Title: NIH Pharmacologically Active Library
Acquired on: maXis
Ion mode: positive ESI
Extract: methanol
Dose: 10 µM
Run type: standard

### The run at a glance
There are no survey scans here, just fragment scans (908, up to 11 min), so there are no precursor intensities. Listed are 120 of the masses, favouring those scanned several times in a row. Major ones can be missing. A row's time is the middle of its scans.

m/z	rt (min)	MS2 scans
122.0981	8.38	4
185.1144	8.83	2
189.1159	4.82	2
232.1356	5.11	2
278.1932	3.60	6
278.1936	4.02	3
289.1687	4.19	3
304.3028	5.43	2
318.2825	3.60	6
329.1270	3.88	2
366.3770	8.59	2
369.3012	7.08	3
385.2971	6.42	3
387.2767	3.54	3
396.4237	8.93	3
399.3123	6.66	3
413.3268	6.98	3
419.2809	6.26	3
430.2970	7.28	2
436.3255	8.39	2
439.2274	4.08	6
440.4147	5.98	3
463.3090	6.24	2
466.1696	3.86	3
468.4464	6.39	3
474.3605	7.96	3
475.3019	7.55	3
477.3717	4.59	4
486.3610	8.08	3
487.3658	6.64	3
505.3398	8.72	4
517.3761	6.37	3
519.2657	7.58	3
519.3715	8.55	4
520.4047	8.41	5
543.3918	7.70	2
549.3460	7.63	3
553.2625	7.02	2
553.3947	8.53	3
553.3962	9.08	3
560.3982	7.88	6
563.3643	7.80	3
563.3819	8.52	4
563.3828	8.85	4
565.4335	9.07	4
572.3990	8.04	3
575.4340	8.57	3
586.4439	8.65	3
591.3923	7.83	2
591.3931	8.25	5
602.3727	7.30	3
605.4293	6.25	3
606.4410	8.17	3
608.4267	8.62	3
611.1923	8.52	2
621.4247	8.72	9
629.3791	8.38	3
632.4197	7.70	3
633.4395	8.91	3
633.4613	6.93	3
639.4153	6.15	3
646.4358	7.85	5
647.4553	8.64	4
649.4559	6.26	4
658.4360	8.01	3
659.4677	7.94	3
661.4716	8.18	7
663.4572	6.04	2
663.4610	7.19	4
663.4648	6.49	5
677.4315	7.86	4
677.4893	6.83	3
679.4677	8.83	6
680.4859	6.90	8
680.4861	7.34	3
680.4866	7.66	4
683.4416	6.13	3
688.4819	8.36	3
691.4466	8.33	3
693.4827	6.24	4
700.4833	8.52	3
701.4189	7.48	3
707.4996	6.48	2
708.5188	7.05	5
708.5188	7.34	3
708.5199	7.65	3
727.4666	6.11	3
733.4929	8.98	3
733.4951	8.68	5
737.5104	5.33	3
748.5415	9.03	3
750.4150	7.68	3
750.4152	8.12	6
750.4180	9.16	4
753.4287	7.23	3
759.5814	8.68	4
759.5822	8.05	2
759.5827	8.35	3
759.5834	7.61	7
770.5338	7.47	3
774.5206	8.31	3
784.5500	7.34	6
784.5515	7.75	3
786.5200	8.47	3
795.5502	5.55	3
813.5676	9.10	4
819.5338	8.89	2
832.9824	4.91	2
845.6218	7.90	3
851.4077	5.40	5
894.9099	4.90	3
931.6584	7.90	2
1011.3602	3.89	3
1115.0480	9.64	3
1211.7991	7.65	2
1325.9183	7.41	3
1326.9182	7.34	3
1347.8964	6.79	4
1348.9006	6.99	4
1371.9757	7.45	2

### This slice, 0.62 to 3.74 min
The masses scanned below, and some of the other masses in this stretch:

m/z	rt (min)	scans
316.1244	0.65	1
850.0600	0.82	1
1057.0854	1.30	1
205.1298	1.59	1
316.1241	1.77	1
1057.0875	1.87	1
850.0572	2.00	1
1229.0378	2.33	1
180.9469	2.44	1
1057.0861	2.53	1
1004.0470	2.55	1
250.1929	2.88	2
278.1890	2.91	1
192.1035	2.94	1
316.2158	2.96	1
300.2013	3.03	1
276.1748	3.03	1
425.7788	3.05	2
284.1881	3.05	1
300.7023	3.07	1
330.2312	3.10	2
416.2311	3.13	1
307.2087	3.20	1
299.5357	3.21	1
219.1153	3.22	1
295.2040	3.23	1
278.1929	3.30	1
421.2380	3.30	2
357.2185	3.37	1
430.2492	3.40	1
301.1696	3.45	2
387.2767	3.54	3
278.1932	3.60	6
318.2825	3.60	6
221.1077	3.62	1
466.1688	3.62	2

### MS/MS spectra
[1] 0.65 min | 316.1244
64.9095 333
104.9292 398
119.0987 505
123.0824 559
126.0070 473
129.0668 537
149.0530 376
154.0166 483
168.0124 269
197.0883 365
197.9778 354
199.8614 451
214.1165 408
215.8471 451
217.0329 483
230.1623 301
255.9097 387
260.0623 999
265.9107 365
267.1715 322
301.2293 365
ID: Tentative composition C17H19ClN3O+. Some main peaks are unassigned, so the spectrum may be mixed.

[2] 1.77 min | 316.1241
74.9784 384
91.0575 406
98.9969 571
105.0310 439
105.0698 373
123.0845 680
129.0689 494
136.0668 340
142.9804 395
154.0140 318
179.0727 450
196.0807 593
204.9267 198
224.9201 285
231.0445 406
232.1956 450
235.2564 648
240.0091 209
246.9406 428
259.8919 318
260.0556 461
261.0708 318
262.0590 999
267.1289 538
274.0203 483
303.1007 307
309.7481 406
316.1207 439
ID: Tentative composition C17H19ClN3O+. This scan alone may not settle the call. Some main peaks are unassigned, so the spectrum may be mixed.

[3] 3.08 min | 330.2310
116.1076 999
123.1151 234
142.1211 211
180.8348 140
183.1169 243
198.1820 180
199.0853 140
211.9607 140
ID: Tentative composition C17H32NO5+. This scan alone may not settle the call.
Assigned peaks:
183.1169 C14H15+
142.1211 C8H16NO+
123.1151 C9H15+
116.1076 C6H14NO+

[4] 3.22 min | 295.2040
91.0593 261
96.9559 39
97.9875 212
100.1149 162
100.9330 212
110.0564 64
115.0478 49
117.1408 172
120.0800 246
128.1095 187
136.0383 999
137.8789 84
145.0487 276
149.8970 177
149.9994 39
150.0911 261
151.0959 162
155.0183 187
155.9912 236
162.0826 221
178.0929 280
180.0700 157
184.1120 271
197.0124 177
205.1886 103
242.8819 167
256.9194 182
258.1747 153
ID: Composition C16H27N2O3+; not identified further. This scan alone may not settle the call. Some main peaks are unassigned, so the spectrum may be mixed.

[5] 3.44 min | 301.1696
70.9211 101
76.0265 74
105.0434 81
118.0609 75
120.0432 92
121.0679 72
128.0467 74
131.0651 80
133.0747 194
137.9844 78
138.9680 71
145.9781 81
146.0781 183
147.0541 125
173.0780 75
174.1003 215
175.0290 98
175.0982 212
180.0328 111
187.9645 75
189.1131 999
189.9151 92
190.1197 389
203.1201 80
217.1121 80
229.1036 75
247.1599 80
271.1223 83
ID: Composition C19H22N2Na+; not identified further. This ion alone may not settle the call. Some main peaks are unassigned, so the spectrum may be mixed.

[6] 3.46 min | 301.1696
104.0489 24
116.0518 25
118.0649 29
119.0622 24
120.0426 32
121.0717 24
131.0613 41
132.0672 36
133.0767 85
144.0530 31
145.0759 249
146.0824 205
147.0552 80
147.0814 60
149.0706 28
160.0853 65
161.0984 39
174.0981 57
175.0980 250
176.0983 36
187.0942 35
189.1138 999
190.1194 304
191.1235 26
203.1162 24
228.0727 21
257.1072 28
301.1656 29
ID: [M+H]+ of C16H20N4O2; best candidate, uncertain: Azapropazone, CCCC1C(=O)N2C(N(C)C)=Nc3ccc(C)cc3N2C1=O.
Candidates for C16H20N4O2 [M+H]+, with the chance of each:
0.58 Azapropazone, CCCC1C(=O)N2C(N(C)C)=Nc3ccc(C)cc3N2C1=O
0.42 something else
Assigned peaks:
301.1656 C16H21N4O2+ (precursor)
189.1138 C10H13N4+
175.0980 C9H11N4+
160.0853 C9H10N3+
147.0552 C8H7N2O+
145.0759 C9H9N2+
133.0767 C8H9N2+
131.0613 C8H7N2+

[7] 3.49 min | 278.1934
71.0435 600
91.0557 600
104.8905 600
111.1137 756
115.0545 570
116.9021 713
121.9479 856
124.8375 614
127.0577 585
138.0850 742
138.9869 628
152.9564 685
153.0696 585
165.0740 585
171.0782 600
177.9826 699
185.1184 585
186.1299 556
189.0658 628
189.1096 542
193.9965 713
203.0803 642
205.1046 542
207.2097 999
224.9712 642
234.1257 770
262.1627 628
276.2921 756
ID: Tentative composition C20H24N+. This scan alone may not settle the call. Some main peaks are unassigned, so the spectrum may be mixed.

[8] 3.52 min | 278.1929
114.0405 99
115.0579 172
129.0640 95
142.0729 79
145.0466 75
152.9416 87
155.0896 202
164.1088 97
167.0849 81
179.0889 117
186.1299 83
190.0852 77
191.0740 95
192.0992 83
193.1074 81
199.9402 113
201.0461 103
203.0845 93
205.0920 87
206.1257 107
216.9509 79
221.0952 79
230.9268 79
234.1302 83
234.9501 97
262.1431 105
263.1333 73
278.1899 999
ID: Tentative composition C20H24N+. This scan alone may not settle the call.

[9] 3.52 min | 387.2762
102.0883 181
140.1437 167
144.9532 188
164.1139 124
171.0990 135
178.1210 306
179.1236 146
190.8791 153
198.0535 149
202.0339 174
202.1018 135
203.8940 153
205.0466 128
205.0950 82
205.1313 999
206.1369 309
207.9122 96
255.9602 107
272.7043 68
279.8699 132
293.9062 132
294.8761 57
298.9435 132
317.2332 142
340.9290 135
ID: Tentative composition C20H36N4NaO2+. This scan alone may not settle the call.

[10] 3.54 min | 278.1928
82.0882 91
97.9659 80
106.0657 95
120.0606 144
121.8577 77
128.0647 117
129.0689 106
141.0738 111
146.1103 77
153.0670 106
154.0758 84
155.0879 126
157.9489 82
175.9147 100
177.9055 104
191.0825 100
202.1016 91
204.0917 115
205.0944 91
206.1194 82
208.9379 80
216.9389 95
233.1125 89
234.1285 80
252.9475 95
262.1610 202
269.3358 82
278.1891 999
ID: Tentative composition C20H24N+. This scan alone may not settle the call.

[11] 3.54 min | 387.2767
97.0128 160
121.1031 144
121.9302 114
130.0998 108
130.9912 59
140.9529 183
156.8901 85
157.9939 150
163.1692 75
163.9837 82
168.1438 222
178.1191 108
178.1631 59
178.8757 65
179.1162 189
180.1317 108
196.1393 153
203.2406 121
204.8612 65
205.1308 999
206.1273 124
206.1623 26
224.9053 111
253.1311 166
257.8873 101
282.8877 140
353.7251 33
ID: Composition C20H36N4NaO2+; not identified further. This scan alone may not settle the call.
Assigned peaks:
196.1393 C8H19N3NaO+
178.1191 C9H17NNaO+

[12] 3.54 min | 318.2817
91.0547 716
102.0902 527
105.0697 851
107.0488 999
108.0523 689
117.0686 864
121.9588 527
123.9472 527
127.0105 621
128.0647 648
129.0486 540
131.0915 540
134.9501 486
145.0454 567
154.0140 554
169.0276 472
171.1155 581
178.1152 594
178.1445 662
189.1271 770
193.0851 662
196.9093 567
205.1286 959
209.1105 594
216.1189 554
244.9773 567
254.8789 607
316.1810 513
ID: Tentative composition C21H36NO+. Some main peaks are unassigned, so the spectrum may be mixed.

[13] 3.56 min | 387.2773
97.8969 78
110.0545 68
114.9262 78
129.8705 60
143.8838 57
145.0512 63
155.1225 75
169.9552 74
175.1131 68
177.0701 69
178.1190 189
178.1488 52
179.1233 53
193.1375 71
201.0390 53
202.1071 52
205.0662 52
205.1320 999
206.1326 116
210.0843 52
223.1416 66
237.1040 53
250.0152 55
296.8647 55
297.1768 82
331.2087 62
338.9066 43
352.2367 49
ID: Tentative composition C20H36N4NaO2+. This scan alone may not settle the call.
Assigned peaks:
331.2087 C16H28N4NaO2+ loss of C4H8
178.1190 C9H17NNaO+
177.0701 C14H9+
175.1131 C12H15O+
145.0512 C7H5N4+

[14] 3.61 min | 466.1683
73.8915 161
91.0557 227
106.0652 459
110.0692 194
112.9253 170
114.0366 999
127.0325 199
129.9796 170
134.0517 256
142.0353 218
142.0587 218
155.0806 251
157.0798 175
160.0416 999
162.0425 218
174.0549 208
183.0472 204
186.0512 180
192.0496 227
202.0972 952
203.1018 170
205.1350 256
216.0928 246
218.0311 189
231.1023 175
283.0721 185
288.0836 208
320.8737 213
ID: Likely bacampicillin, CCOC(=O)OC(C)OC(=O)C1N2C(=O)C(NC(=O)C(N)c3ccccc3)C2SC1(C)C or a close isomer (C21H27N3O7S, [M+H]+). Likely class: Peptidomimetics.
Assigned peaks:
202.0972 C11H12N3O+
192.0496 C6H10NO6+
186.0512 C6H8N3O4+
174.0549 C10H8NO2+
160.0416 C6H10NO2S+
157.0798 C7H13N2S+
155.0806 C7H11N2O2+
142.0353 C2H8NO6+
127.0325 C5H7N2S+
114.0366 C5H8NS+
110.0692 C5H8N3+
106.0652 C7H8N+

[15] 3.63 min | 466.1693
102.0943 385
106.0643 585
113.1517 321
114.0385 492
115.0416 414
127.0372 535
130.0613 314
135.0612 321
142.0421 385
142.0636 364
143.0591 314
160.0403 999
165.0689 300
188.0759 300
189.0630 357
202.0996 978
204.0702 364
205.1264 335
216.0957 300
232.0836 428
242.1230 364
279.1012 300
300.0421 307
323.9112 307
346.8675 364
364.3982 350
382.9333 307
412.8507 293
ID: [M+H]+ of C21H27N3O7S; a weak lead is bacampicillin, CCOC(=O)OC(C)OC(=O)C1N2C(=O)C(NC(=O)C(N)c3ccccc3)C2SC1(C)C or something close to it.
Candidates for C21H27N3O7S [M+H]+, with the chance of each:
0.35 bacampicillin, CCOC(=O)OC(C)OC(=O)C1N2C(=O)C(NC(=O)C(N)c3ccccc3)C2SC1(C)C
0.65 something else
Assigned peaks:
216.0957 C8H14N3O4+
205.1264 C10H21O2S+
204.0702 C8H14NO3S+
202.0996 C8H16N3OS+
143.0591 C9H7N2+
142.0636 C10H8N+
142.0421 C5H8N3S+
130.0613 C4H8N3O2+
114.0385 C5H8NS+
106.0643 C7H8N+

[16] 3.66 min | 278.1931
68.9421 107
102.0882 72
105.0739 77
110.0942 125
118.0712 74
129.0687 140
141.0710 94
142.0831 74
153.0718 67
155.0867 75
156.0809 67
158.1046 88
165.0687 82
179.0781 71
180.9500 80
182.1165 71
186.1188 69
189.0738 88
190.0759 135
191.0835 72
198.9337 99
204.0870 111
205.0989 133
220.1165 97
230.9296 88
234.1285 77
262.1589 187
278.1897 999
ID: Composition C20H24N+; not identified further. This scan alone may not settle the call.

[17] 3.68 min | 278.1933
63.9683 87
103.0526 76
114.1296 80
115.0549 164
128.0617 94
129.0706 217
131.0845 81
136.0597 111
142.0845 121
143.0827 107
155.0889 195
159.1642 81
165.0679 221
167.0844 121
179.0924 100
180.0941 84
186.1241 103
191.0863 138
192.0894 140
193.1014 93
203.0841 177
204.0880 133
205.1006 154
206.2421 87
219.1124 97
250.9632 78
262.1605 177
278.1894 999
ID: Tentative composition C20H24N+. This scan alone may not settle the call.

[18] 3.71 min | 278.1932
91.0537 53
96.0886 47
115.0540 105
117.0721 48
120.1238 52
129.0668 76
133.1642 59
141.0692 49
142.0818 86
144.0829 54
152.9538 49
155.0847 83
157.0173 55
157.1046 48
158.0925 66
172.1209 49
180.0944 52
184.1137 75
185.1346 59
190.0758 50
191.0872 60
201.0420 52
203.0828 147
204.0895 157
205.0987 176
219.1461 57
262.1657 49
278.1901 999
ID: Tentative composition C20H24N+. This scan alone may not settle the call.

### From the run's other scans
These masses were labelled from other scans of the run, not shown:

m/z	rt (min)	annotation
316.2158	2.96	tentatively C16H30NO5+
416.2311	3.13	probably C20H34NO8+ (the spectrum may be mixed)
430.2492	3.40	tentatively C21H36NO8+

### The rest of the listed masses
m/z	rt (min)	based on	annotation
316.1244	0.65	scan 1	tentatively C17H19ClN3O+ (the spectrum may be mixed)
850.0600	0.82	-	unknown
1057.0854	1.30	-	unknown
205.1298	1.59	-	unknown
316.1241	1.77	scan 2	tentatively C17H19ClN3O+ (the spectrum may be mixed)
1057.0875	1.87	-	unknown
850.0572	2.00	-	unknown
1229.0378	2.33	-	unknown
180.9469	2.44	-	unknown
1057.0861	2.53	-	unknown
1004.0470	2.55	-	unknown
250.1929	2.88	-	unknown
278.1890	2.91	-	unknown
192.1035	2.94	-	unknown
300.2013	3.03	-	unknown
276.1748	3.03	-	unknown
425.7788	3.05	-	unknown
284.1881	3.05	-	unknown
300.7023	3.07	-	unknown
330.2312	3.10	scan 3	tentatively C17H32NO5+
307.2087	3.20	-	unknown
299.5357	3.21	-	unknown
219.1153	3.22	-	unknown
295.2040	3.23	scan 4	probably C16H27N2O3+ (the spectrum may be mixed)
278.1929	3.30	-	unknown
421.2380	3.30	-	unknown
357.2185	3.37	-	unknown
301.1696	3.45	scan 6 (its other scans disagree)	tentatively Azapropazone, C16H20N4O2 [M+H]+
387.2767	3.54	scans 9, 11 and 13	tentatively C20H36N4NaO2+
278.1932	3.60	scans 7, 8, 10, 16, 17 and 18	tentatively C20H24N+ (the spectrum may be mixed)
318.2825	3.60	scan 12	tentatively C21H36NO+ (the spectrum may be mixed)
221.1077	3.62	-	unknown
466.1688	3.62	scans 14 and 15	likely bacampicillin or an isomer, C21H27N3O7S [M+H]+